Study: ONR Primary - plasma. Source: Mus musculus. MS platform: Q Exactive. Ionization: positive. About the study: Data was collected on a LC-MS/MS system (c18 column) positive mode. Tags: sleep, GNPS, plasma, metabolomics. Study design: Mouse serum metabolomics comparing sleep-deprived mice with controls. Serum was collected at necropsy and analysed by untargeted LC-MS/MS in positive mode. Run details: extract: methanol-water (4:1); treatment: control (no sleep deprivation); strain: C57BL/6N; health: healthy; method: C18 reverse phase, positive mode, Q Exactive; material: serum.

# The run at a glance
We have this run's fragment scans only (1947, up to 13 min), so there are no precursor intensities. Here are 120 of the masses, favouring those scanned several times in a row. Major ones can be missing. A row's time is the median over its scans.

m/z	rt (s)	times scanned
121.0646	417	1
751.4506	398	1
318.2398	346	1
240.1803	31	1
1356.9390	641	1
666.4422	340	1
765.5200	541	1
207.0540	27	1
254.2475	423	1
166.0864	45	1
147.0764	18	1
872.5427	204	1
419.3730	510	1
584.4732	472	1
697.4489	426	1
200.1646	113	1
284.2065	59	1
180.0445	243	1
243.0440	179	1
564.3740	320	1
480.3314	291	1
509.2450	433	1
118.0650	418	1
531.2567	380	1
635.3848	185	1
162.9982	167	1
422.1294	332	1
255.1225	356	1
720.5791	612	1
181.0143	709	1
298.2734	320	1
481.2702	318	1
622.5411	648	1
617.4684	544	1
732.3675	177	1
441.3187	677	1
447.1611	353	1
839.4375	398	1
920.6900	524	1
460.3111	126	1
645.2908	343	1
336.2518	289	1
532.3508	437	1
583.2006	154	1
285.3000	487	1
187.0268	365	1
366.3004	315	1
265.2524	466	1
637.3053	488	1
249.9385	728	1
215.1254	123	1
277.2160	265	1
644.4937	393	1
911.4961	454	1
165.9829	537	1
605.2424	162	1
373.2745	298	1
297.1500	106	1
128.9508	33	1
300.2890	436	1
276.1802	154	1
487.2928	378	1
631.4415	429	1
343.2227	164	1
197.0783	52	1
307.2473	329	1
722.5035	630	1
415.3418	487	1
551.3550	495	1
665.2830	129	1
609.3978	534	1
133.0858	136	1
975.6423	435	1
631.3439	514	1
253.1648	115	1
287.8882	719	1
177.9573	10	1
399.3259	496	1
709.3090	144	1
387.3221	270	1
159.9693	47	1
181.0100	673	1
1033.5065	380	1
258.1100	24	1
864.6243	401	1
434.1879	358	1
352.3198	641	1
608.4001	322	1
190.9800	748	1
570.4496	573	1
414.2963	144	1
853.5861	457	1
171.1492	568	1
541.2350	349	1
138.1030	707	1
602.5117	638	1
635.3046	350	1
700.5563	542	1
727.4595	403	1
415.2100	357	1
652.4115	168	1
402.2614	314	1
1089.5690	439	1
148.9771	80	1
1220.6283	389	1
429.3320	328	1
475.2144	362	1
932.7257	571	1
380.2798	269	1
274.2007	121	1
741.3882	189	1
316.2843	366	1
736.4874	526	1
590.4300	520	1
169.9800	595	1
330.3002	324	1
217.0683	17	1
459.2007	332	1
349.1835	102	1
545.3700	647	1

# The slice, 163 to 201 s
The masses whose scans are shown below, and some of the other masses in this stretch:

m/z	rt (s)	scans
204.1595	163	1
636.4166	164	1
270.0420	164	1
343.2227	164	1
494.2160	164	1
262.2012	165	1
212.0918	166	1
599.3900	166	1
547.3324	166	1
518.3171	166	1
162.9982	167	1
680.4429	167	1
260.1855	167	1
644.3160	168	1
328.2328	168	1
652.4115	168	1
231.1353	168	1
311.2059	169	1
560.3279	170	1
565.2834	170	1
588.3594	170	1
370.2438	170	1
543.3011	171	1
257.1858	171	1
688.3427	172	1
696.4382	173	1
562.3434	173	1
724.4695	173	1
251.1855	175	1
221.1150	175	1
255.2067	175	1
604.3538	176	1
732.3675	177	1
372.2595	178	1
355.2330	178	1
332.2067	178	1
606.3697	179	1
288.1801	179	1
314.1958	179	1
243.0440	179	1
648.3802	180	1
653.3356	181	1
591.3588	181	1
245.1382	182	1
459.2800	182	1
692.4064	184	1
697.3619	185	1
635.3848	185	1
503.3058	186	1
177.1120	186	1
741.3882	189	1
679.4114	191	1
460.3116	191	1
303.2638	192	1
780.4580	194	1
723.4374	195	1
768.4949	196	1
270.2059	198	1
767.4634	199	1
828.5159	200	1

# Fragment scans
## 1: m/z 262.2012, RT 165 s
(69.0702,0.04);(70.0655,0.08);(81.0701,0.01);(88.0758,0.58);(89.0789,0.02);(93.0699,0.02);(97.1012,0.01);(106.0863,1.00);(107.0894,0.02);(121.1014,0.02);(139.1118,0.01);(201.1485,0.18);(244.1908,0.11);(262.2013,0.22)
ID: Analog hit: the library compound | O=C(CCCCCCCCCO)N(CCO)CCO | [M+H]+ | delta -14.0157 | -CH2. So [M+H]+ of C13H27NO4. Probably one CH2 fewer (demethylated form or lower homolog); the site is not known.
Peak formulas, by exact mass: 262.2013 C13H28NO4+ precursor; 244.1908 C13H26NO3+ (H2O lost); 201.1485 C11H21O3+ (C2H7NO lost); 139.1118 C9H15O+; 121.1014 C9H13+; 106.0863 C4H12NO2+; 97.1012 C7H13+; 93.0699 C7H9+; 88.0758 C4H10NO+; 81.0701 C6H9+; 70.0655 C4H8N+; 69.0702 C5H9+

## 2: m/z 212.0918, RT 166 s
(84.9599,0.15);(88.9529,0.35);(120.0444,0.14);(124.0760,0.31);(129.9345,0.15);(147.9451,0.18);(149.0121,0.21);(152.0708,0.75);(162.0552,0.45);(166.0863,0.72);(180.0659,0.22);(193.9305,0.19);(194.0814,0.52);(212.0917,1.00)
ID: C10H14NO4+; most likely C10H13NO4 as [M+H]+. No structure assigned. Estimated probability 0.91.
Peak formulas, by exact mass: 212.0917 C10H14NO4+ precursor; 194.0814 C10H12NO3+ (H2O lost); 180.0659 C9H10NO3+ (CH4O lost); 166.0863 C9H12NO2+ (CH2O2 lost); 162.0552 C9H8NO2+; 152.0708 C8H10NO2+ (C2H4O2 lost); 124.0760 C7H10NO+ (C3H4O3 lost); 120.0444 C7H6NO+ (C3H8O3 lost)

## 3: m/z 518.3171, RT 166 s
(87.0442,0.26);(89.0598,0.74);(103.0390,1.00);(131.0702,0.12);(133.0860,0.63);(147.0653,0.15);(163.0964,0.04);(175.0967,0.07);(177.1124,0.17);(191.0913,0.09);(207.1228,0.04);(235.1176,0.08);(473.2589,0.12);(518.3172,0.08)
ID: C22H48NO12+; most likely C22H44O12 as [M+NH4]+. No structure assigned. Estimated probability 0.94.
Possible structures for C22H44O12 [M+NH4]+ (probability): CCOC(=O)COCCOCCOCCOCCOCCOCCOCCOCCOCCO (in silico) (0.20); COC(=O)CCOCCOCCOCCOCCOCCOCCOCCOCCOCCO (0.03); none of these (0.77)
Peak formulas, by exact mass: 518.3172 C22H48NO12+ precursor; 473.2589 C20H41O12+ (C2H7N lost); 235.1176 C10H19O6+; 207.1228 C9H19O5+; 191.0913 C8H15O5+; 177.1124 C8H17O4+; 175.0967 C8H15O4+; 163.0964 C7H15O4+; 147.0653 C6H11O4+; 131.0702 C6H11O3+; 103.0390 C4H7O3+; 89.0598 C4H9O2+; 87.0442 C4H7O2+

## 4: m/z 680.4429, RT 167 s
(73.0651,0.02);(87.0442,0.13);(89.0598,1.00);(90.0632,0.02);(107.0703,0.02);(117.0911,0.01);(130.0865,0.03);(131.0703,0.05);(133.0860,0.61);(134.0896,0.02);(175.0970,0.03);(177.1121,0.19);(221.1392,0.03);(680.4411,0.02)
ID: C30H66NO15+; most likely C30H62O15 as [M+NH4]+. No structure assigned. Estimated probability 0.87.
Possible structures for C30H62O15 [M+NH4]+ (probability): CCOCCOCCOCCOCCOCCOCCOCCOCCOCCOCCOCCOCCOCCOCCO (0.43); OCCOCCOCCOCCOCCOCCOCCCCOCCOCCOCCOCCOCCOCCOCCO (0.17); none of these (0.40)
Peak formulas, by exact mass: 680.4411 C30H66NO15+ precursor; 177.1121 C8H17O4+; 131.0703 C6H11O3+; 89.0598 C4H9O2+; 87.0442 C4H7O2+

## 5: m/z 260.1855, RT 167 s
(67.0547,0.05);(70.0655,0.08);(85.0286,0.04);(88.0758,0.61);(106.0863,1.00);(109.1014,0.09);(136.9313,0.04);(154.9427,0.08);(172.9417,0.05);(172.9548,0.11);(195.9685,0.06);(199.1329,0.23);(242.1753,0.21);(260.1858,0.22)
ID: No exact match. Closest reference: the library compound, O=C(CCCCCCCCCO)N(CCO)CCO ([M+H]+ 276.2169), shifted by -16.0313 (-CH4). So [M+H]+ of C13H25NO4. The formula is firmer than the structure.
Peak formulas, by exact mass: 260.1858 C13H26NO4+ precursor; 242.1753 C13H24NO3+ (H2O lost); 199.1329 C11H19O3+ (C2H7NO lost); 106.0863 C4H12NO2+; 88.0758 C4H10NO+; 85.0286 C4H5O2+; 70.0655 C4H8N+; 67.0547 C5H7+

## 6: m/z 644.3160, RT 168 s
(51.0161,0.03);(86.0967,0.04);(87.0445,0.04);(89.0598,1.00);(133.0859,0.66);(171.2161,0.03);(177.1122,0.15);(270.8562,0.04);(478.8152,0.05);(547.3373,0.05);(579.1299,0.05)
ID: Tentatively O=S(=O)(O)OCCOCCOCCOCCOCCOCCOCCOCCOCCOCCOCCOCCO (C24H50O16S, [M+NH4]+). Estimated probability 0.62.
Possible structures for C24H50O16S [M+NH4]+ (probability): O=S(=O)(O)OCCOCCOCCOCCOCCOCCOCCOCCOCCOCCOCCOCCO (0.62); none of these (0.38)
Peak formulas, by exact mass: 177.1122 C8H17O4+; 89.0598 C4H9O2+

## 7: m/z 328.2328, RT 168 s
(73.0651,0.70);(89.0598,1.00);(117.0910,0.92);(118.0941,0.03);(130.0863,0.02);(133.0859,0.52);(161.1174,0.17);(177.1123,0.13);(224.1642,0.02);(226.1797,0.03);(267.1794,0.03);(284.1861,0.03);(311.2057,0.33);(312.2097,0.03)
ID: Likely CCOCCOCCOCCOCCOCCOCCO (C14H30O7, [M+NH4]+). Estimated probability 0.71. Likely class: Organooxygen compounds.
Possible structures for C14H30O7 [M+NH4]+ (probability): CCOCCOCCOCCOCCOCCOCCO (0.71); none of these (0.29)
Peak formulas, by exact mass: 311.2057 C14H31O7+ (NH3 lost); 177.1123 C8H17O4+; 161.1174 C8H17O3+; 117.0910 C6H13O2+; 89.0598 C4H9O2+; 73.0651 C4H9O+

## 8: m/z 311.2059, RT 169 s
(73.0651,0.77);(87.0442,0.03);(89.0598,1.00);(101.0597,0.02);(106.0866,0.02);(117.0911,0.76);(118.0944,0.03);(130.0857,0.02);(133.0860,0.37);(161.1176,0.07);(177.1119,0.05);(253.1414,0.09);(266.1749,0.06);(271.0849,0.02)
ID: Elutes with scan 7, and the two masses fit one molecule, C14H30O7, as [M+NH4]+ there and [M+H]+ here. Tentatively CCOCCOCCOCCOCCOCCOCCO (C14H30O7, [M+H]+). Estimated probability 0.65. Likely class: Organooxygen compounds.
Possible structures for C14H30O7 [M+H]+ (probability): CCOCCOCCOCCOCCOCCOCCO (0.65); none of these (0.35)
Peak formulas, by exact mass: 177.1119 C8H17O4+; 161.1176 C8H17O3+; 117.0911 C6H13O2+; 89.0598 C4H9O2+; 73.0651 C4H9O+

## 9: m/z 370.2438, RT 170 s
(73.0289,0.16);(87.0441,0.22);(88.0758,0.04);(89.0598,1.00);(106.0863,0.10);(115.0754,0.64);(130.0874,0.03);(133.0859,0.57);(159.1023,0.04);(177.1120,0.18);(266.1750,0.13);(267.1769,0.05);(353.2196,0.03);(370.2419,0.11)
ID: C16H36NO8+; most likely C16H32O8 as [M+NH4]+. No structure assigned. Estimated probability 0.96.
Peak formulas, by exact mass: 370.2419 C16H36NO8+ precursor; 266.1750 C15H24NO3+; 177.1120 C8H17O4+; 115.0754 C6H11O2+; 89.0598 C4H9O2+; 87.0441 C4H7O2+; 73.0289 C3H5O2+

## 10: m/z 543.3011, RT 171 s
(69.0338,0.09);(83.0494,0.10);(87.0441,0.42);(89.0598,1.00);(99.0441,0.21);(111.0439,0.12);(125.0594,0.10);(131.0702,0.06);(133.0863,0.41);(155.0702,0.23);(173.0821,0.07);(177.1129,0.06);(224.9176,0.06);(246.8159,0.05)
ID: Composition C24H47O13+; not identified further. Estimated probability 0.97.
Peak formulas, by exact mass: 177.1129 C8H17O4+; 155.0702 C8H11O3+; 131.0702 C6H11O3+; 125.0594 C7H9O2+; 111.0439 C6H7O2+; 99.0441 C5H7O2+; 89.0598 C4H9O2+; 87.0441 C4H7O2+; 83.0494 C5H7O+; 69.0338 C4H5O+

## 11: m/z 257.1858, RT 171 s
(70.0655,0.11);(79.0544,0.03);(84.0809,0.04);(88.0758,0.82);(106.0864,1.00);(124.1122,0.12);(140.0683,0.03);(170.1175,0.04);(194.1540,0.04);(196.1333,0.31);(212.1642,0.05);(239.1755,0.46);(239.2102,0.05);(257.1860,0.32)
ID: C13H25N2O3+; most likely C13H24N2O3 as [M+H]+. No structure assigned. Estimated probability 0.96.
Possible structures for C13H24N2O3 [M+H]+ (probability): 2-cyano-N,N-bis(2-hydroxyethyl)-2-propylpentanamide, CCCC(C#N)(CCC)C(=O)N(CCO)CCO (0.19); none of these (0.81)
Peak formulas, by exact mass: 257.1860 C13H25N2O3+ precursor; 239.1755 C13H23N2O2+ (H2O lost); 212.1642 C12H22NO2+ (CH3NO lost); 196.1333 C11H18NO2+ (C2H7NO lost); 170.1175 C9H16NO2+ (C4H9NO lost); 124.1122 C8H14N+; 106.0864 C4H12NO2+; 88.0758 C4H10NO+; 70.0655 C4H8N+

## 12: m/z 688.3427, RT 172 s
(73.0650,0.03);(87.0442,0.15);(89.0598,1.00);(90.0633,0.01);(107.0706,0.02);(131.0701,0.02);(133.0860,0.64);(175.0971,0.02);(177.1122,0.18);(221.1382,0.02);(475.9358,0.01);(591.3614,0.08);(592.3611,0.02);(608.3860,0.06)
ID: Best ion formula, uncertain: C26H58NO17S+. Estimated probability 0.61.
Possible structures for C26H54O17S [M+NH4]+ (probability): O=S(=O)(O)OCCOCCOCCOCCOCCOCCOCCOCCOCCOCCOCCOCCOCCO (0.49); none of these (0.51)
Peak formulas, by exact mass: 177.1122 C8H17O4+; 89.0598 C4H9O2+; 87.0442 C4H7O2+

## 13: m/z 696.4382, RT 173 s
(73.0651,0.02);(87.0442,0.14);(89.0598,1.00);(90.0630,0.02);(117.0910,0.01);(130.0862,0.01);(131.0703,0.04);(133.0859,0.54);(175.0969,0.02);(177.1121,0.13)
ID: Likely HO-PEG15-OH, OCCOCCOCCOCCOCCOCCOCCOCCOCCOCCOCCOCCOCCOCCOCCO (C30H62O16, [M+NH4]+). Estimated probability 0.89.
Possible structures for C30H62O16 [M+NH4]+ (probability): HO-PEG15-OH, OCCOCCOCCOCCOCCOCCOCCOCCOCCOCCOCCOCCOCCOCCOCCO (0.89); none of these (0.11)
Peak formulas, by exact mass: 177.1121 C8H17O4+; 131.0703 C6H11O3+; 89.0598 C4H9O2+; 87.0442 C4H7O2+

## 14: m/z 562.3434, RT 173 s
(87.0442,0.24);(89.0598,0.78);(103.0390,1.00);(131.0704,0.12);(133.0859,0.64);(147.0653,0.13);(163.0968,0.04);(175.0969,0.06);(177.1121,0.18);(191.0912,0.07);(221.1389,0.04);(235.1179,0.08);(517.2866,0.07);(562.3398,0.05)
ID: C24H52NO13+; most likely C24H48O13 as [M+NH4]+. No structure assigned. Estimated probability 0.99.
Possible structures for C24H48O13 [M+NH4]+ (probability): CCOC(=O)COCCOCCOCCOCCOCCOCCOCCOCCOCCOCCO (in silico) (0.19); COC(=O)CCOCCOCCOCCOCCOCCOCCOCCOCCOCCOCCO (0.03); none of these (0.78)
Peak formulas, by exact mass: 562.3398 C24H52NO13+ precursor; 517.2866 C22H45O13+ (C2H7N lost); 235.1179 C10H19O6+; 221.1389 C10H21O5+; 191.0912 C8H15O5+; 177.1121 C8H17O4+; 175.0969 C8H15O4+; 147.0653 C6H11O4+; 131.0704 C6H11O3+; 103.0390 C4H7O3+; 89.0598 C4H9O2+; 87.0442 C4H7O2+

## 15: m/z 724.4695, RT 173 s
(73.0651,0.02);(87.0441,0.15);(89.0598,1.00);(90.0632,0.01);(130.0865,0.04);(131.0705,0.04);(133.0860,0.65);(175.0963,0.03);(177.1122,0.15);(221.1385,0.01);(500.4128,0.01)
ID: Best ion formula, uncertain: C32H70NO16+. Estimated probability 0.59.
Possible structures for C32H66O16 [M+NH4]+ (probability): OCCOCCOCCOCCOCCOCCOCCOCCCCOCCOCCOCCOCCOCCOCCOCCO (in silico) (0.11); CCOCCOCCOCCOCCOCCOCCOCCOCCOCCOCCOCCOCCOCCOCCOCCO (0.04); none of these (0.85)
Peak formulas, by exact mass: 177.1122 C8H17O4+; 131.0705 C6H11O3+; 89.0598 C4H9O2+; 87.0441 C4H7O2+

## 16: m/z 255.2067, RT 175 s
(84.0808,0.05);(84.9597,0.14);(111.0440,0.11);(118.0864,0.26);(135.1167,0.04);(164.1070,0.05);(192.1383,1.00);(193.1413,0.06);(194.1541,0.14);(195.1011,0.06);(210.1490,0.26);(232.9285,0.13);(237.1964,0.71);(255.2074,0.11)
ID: Best ion formula, uncertain: C14H27N2O2+. Estimated probability 0.85.
Peak formulas, by exact mass: 255.2074 C14H27N2O2+ precursor; 237.1964 C14H25N2O+ (H2O lost); 210.1490 C12H20NO2+ (C2H7N lost); 194.1541 C12H20NO+ (C2H7NO lost); 192.1383 C12H18NO+; 135.1167 C10H15+; 118.0864 C5H12NO2+; 111.0440 C6H7O2+; 84.0808 C5H10N+

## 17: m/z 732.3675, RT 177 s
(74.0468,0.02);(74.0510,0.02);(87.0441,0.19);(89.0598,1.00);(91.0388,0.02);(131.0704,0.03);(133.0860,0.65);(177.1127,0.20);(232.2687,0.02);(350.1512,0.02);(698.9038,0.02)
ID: Tentatively O=S(=O)(O)OCCOCCOCCOCCOCCOCCOCCOCCOCCOCCOCCOCCOCCOCCO (C28H58O18S, [M+NH4]+). Estimated probability 0.67.
Possible structures for C28H58O18S [M+NH4]+ (probability): O=S(=O)(O)OCCOCCOCCOCCOCCOCCOCCOCCOCCOCCOCCOCCOCCOCCO (0.67); none of these (0.33)
Peak formulas, by exact mass: 177.1127 C8H17O4+; 89.0598 C4H9O2+; 87.0441 C4H7O2+

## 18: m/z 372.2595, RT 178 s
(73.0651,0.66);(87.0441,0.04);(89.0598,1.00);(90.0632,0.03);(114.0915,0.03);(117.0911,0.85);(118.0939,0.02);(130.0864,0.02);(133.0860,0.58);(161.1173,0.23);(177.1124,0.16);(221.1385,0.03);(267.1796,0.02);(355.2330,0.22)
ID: Likely CCOCCOCCOCCOCCOCCOCCOCCO (C16H34O8, [M+NH4]+). Estimated probability 0.73.
Possible structures for C16H34O8 [M+NH4]+ (probability): CCOCCOCCOCCOCCOCCOCCOCCO (0.73); none of these (0.27)
Peak formulas, by exact mass: 355.2330 C16H35O8+ (NH3 lost); 177.1124 C8H17O4+; 161.1173 C8H17O3+; 117.0911 C6H13O2+; 89.0598 C4H9O2+; 73.0651 C4H9O+

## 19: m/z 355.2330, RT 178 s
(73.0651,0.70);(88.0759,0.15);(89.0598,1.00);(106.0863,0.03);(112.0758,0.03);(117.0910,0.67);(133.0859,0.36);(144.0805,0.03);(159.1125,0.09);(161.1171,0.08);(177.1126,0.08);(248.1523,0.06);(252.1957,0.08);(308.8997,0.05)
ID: Elutes with scan 18, and the two masses fit one molecule, C16H34O8, as [M+NH4]+ there and [M+H]+ here. Tentatively CCOCCOCCOCCOCCOCCOCCOCCO (C16H34O8, [M+H]+). Estimated probability 0.55.
Possible structures for C16H34O8 [M+H]+ (probability): CCOCCOCCOCCOCCOCCOCCOCCO (0.55); none of these (0.45)
Peak formulas, by exact mass: 177.1126 C8H17O4+; 161.1171 C8H17O3+; 117.0910 C6H13O2+; 89.0598 C4H9O2+; 73.0651 C4H9O+

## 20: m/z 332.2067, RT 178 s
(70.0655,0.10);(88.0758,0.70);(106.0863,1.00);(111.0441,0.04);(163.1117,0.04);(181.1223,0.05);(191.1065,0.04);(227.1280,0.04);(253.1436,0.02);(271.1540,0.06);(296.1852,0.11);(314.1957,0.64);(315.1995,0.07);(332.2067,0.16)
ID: C16H30NO6+; most likely C16H29NO6 as [M+H]+. No structure assigned. Estimated probability 0.83.
Peak formulas, by exact mass: 332.2067 C16H30NO6+ precursor; 314.1957 C16H28NO5+ (H2O lost); 296.1852 C16H26NO4+ (2 H2O lost); 271.1540 C14H23O5+ (C2H7NO lost); 181.1223 C11H17O2+; 163.1117 C11H15O+; 111.0441 C6H7O2+; 106.0863 C4H12NO2+; 88.0758 C4H10NO+; 70.0655 C4H8N+

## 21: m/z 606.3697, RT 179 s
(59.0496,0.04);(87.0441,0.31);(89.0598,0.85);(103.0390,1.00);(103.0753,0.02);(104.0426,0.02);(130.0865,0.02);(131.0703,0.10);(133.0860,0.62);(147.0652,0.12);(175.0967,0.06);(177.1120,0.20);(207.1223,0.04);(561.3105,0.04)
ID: C26H56NO14+; most likely C26H52O14 as [M+NH4]+. No structure assigned. Estimated probability 0.99.
Possible structures for C26H52O14 [M+NH4]+ (probability): CCOC(=O)COCCOCCOCCOCCOCCOCCOCCOCCOCCOCCOCCO (in silico) (0.11); COC(=O)CCOCCOCCOCCOCCOCCOCCOCCOCCOCCOCCOCCO (0.06); none of these (0.83)
Peak formulas, by exact mass: 177.1120 C8H17O4+; 175.0967 C8H15O4+; 147.0652 C6H11O4+; 131.0703 C6H11O3+; 103.0390 C4H7O3+; 89.0598 C4H9O2+; 87.0441 C4H7O2+; 59.0496 C3H7O+

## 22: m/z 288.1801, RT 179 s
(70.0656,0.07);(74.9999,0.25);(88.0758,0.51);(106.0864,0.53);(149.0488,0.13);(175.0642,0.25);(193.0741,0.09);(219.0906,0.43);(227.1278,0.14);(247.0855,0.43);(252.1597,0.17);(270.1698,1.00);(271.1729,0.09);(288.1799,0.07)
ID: C14H26NO5+; most likely C14H25NO5 as [M+H]+. No structure assigned. Estimated probability 0.70.
Peak formulas, by exact mass: 288.1799 C14H26NO5+ precursor; 270.1698 C14H24NO4+ (H2O lost); 252.1597 C14H22NO3+ (2 H2O lost); 227.1278 C12H19O4+ (C2H7NO lost); 106.0864 C4H12NO2+; 88.0758 C4H10NO+; 70.0656 C4H8N+

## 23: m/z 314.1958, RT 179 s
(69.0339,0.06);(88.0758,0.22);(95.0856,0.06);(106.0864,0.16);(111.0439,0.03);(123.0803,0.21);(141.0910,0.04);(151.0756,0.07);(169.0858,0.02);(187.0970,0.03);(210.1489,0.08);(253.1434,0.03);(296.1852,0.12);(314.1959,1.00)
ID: Best ion formula, uncertain: C16H28NO5+. Estimated probability 0.88.
Peak formulas, by exact mass: 314.1959 C16H28NO5+ precursor; 296.1852 C16H26NO4+ (H2O lost); 253.1434 C14H21O4+ (C2H7NO lost); 210.1489 C12H20NO2+; 187.0970 C9H15O4+; 169.0858 C9H13O3+; 151.0756 C9H11O2+; 141.0910 C8H13O2+; 123.0803 C8H11O+; 111.0439 C6H7O2+; 106.0864 C4H12NO2+; 95.0856 C7H11+; 88.0758 C4H10NO+; 69.0339 C4H5O+

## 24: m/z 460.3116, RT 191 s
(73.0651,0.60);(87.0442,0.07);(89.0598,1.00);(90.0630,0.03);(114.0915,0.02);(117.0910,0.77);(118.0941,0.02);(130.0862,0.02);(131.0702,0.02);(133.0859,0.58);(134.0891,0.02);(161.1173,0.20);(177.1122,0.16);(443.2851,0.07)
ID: Likely PEG-10EO, CCOCCOCCOCCOCCOCCOCCOCCOCCOCCO (C20H42O10, [M+NH4]+). Estimated probability 0.74.
Possible structures for C20H42O10 [M+NH4]+ (probability): PEG-10EO, CCOCCOCCOCCOCCOCCOCCOCCOCCOCCO (0.74); none of these (0.26)
Peak formulas, by exact mass: 443.2851 C20H43O10+ (NH3 lost); 177.1122 C8H17O4+; 161.1173 C8H17O3+; 117.0910 C6H13O2+; 89.0598 C4H9O2+; 87.0442 C4H7O2+; 73.0651 C4H9O+

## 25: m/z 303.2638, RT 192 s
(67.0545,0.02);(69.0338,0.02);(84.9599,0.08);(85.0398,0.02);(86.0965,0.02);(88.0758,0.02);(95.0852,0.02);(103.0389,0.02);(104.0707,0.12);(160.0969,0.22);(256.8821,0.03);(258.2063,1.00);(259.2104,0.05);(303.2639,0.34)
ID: Candidate ion formulas, none certain: C16H35N2O3+ 0.40. Neutral losses: C2H7N to 258.2063. Small ions: 160.0969 C7H14NO3+, 104.0707 C4H10NO2+.

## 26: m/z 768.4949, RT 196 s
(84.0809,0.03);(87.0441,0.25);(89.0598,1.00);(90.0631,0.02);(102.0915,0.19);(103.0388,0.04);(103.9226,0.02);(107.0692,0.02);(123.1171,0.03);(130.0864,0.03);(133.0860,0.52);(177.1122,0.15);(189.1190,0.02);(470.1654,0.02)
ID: C34H74NO17+; most likely C34H70O17 as [M+NH4]+. No structure assigned. Estimated probability 0.82.
Possible structures for C34H70O17 [M+NH4]+ (probability): CCOCCOCCOCCOCCOCCOCCOCCOCCOCCOCCOCCOCCOCCOCCOCCOCCO (in silico) (0.14); none of these (0.86)
Peak formulas, by exact mass: 177.1122 C8H17O4+; 89.0598 C4H9O2+; 87.0441 C4H7O2+

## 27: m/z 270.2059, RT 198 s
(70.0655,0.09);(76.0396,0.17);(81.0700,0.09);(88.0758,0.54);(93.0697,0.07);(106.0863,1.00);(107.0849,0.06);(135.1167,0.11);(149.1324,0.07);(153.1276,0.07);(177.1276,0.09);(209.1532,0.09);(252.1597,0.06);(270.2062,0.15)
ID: Composition C15H28NO3+; not identified further. Estimated probability 0.99.
Peak formulas, by exact mass: 270.2062 C15H28NO3+ precursor; 209.1532 C13H21O2+ (C2H7NO lost); 177.1276 C12H17O+; 153.1276 C10H17O+; 149.1324 C11H17+; 135.1167 C10H15+; 107.0849 C8H11+; 106.0863 C4H12NO2+; 93.0697 C7H9+; 88.0758 C4H10NO+; 81.0700 C6H9+; 76.0396 C2H6NO2+; 70.0655 C4H8N+

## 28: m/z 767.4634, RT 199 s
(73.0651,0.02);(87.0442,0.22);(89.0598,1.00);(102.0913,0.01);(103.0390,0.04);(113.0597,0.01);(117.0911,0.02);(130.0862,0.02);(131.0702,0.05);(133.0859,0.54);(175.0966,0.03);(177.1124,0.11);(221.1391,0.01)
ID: Likely HO-PEG17-OH, OCCOCCOCCOCCOCCOCCOCCOCCOCCOCCOCCOCCOCCOCCOCCOCCOCCO (C34H70O18, [M+H]+). Estimated probability 0.80. Likely class: Organooxygen compounds.
Possible structures for C34H70O18 [M+H]+ (probability): HO-PEG17-OH, OCCOCCOCCOCCOCCOCCOCCOCCOCCOCCOCCOCCOCCOCCOCCOCCOCCO (0.80); none of these (0.20)
Peak formulas, by exact mass: 177.1124 C8H17O4+; 131.0702 C6H11O3+; 103.0390 C4H7O3+; 89.0598 C4H9O2+; 87.0442 C4H7O2+

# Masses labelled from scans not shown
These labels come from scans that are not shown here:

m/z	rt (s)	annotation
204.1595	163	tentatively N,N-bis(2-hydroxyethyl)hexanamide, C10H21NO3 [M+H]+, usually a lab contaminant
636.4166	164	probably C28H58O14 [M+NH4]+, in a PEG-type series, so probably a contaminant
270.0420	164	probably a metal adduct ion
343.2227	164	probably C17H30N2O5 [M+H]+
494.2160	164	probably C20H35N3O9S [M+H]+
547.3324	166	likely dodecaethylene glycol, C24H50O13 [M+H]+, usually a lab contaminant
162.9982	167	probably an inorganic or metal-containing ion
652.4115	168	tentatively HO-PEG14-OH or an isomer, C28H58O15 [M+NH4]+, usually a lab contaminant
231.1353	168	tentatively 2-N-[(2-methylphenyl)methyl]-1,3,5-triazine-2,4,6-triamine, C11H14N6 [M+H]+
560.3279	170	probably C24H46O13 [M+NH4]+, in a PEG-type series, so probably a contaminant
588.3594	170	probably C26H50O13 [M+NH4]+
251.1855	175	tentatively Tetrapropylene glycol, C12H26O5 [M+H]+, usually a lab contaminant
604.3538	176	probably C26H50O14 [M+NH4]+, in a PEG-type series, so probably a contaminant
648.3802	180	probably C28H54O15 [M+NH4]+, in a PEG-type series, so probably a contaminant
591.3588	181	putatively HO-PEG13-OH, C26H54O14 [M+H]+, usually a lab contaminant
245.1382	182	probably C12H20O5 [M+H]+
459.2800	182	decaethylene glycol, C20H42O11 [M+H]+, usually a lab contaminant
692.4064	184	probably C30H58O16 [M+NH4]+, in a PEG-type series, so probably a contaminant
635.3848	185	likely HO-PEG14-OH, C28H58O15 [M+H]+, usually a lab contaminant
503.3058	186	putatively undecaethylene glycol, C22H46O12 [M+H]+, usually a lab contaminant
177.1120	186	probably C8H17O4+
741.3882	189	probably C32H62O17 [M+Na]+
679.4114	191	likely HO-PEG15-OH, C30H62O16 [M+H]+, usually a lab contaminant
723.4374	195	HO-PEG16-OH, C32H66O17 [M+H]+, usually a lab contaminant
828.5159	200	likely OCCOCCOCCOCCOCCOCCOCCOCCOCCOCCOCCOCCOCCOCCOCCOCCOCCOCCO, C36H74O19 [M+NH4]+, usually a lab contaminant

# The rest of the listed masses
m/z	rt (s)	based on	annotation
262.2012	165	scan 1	probably C13H27NO4 [M+H]+
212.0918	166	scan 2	probably C10H13NO4 [M+H]+
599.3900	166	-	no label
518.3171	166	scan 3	probably C22H44O12 [M+NH4]+
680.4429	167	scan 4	probably C30H62O15 [M+NH4]+, in a PEG-type series, so probably a contaminant
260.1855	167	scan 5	probably C13H25NO4 [M+H]+
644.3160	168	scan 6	tentatively O=S(=O)(O)OCCOCCOCCOCCOCCOCCOCCOCCOCCOCCOCCOCCO, C24H50O16S [M+NH4]+, usually a lab contaminant
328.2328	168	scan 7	likely CCOCCOCCOCCOCCOCCOCCO, C14H30O7 [M+NH4]+, usually a lab contaminant
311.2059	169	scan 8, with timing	probably [M+H]+ of the molecule that gives 328.2328 (likely CCOCCOCCOCCOCCOCCOCCO), usually a lab contaminant
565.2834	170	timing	probably [M+Na]+ of the molecule that gives 560.3279 (C24H46O13), in a PEG-type series, so probably a contaminant
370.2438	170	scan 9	probably C16H32O8 [M+NH4]+
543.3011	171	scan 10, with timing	probably [M+H]+ of the molecule that gives 560.3279 (C24H46O13), in a PEG-type series, so probably a contaminant
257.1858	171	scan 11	probably C13H24N2O3 [M+H]+
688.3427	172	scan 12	tentatively C26H58NO17S+, in a PEG-type series, so probably a contaminant
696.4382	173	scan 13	likely HO-PEG15-OH, C30H62O16 [M+NH4]+, usually a lab contaminant
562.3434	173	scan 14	probably C24H48O13 [M+NH4]+
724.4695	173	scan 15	tentatively C32H70NO16+, in a PEG-type series, so probably a contaminant
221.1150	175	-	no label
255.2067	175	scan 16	tentatively C14H27N2O2+
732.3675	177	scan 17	tentatively O=S(=O)(O)OCCOCCOCCOCCOCCOCCOCCOCCOCCOCCOCCOCCOCCOCCO, C28H58O18S [M+NH4]+, usually a lab contaminant
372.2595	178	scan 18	likely CCOCCOCCOCCOCCOCCOCCOCCO, C16H34O8 [M+NH4]+, usually a lab contaminant
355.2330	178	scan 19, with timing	probably [M+H]+ of the molecule that gives 372.2595 (likely CCOCCOCCOCCOCCOCCOCCOCCO), usually a lab contaminant
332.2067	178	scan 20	probably C16H29NO6 [M+H]+
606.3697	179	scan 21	probably C26H52O14 [M+NH4]+
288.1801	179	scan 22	probably C14H25NO5 [M+H]+
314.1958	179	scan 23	tentatively C16H28NO5+
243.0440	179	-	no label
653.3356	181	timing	probably [M+Na]+ of the molecule that gives 648.3802 (C28H54O15), in a PEG-type series, so probably a contaminant
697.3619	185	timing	probably [M+Na]+ of the molecule that gives 692.4064 (C30H58O16), in a PEG-type series, so probably a contaminant
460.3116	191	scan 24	likely PEG-10EO, C20H42O10 [M+NH4]+, usually a lab contaminant
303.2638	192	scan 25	no label
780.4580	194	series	likely a PEG-type polymer or detergent, one of a series 44.026 Da apart in neutral mass
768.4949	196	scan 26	probably C34H70O17 [M+NH4]+, in a PEG-type series, so probably a contaminant
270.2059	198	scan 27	C15H28NO3+
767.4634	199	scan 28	likely HO-PEG17-OH, C34H70O18 [M+H]+, usually a lab contaminant

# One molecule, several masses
- At 168 s, 2 masses probably come from one molecule, likely CCOCCOCCOCCOCCOCCOCCO (C14H30O7), usually a lab contaminant: 328.2328 [M+NH4]+ and 311.2059 [M+H]+.
- At 170 s, 3 masses probably come from one molecule, C24H46O13, in a PEG-type series, so probably a contaminant: 560.3279 [M+NH4]+, 543.3011 [M+H]+ and 565.2834 [M+Na]+.
- At 178 s, 2 masses probably come from one molecule, likely CCOCCOCCOCCOCCOCCOCCOCCO (C16H34O8), usually a lab contaminant: 372.2595 [M+NH4]+ and 355.2330 [M+H]+.
- At 180 s, 2 masses probably come from one molecule, C28H54O15, in a PEG-type series, so probably a contaminant: 648.3802 [M+NH4]+ and 653.3356 [M+Na]+.
- At 184 s, 2 masses probably come from one molecule, C30H58O16, in a PEG-type series, so probably a contaminant: 692.4064 [M+NH4]+ and 697.3619 [M+Na]+.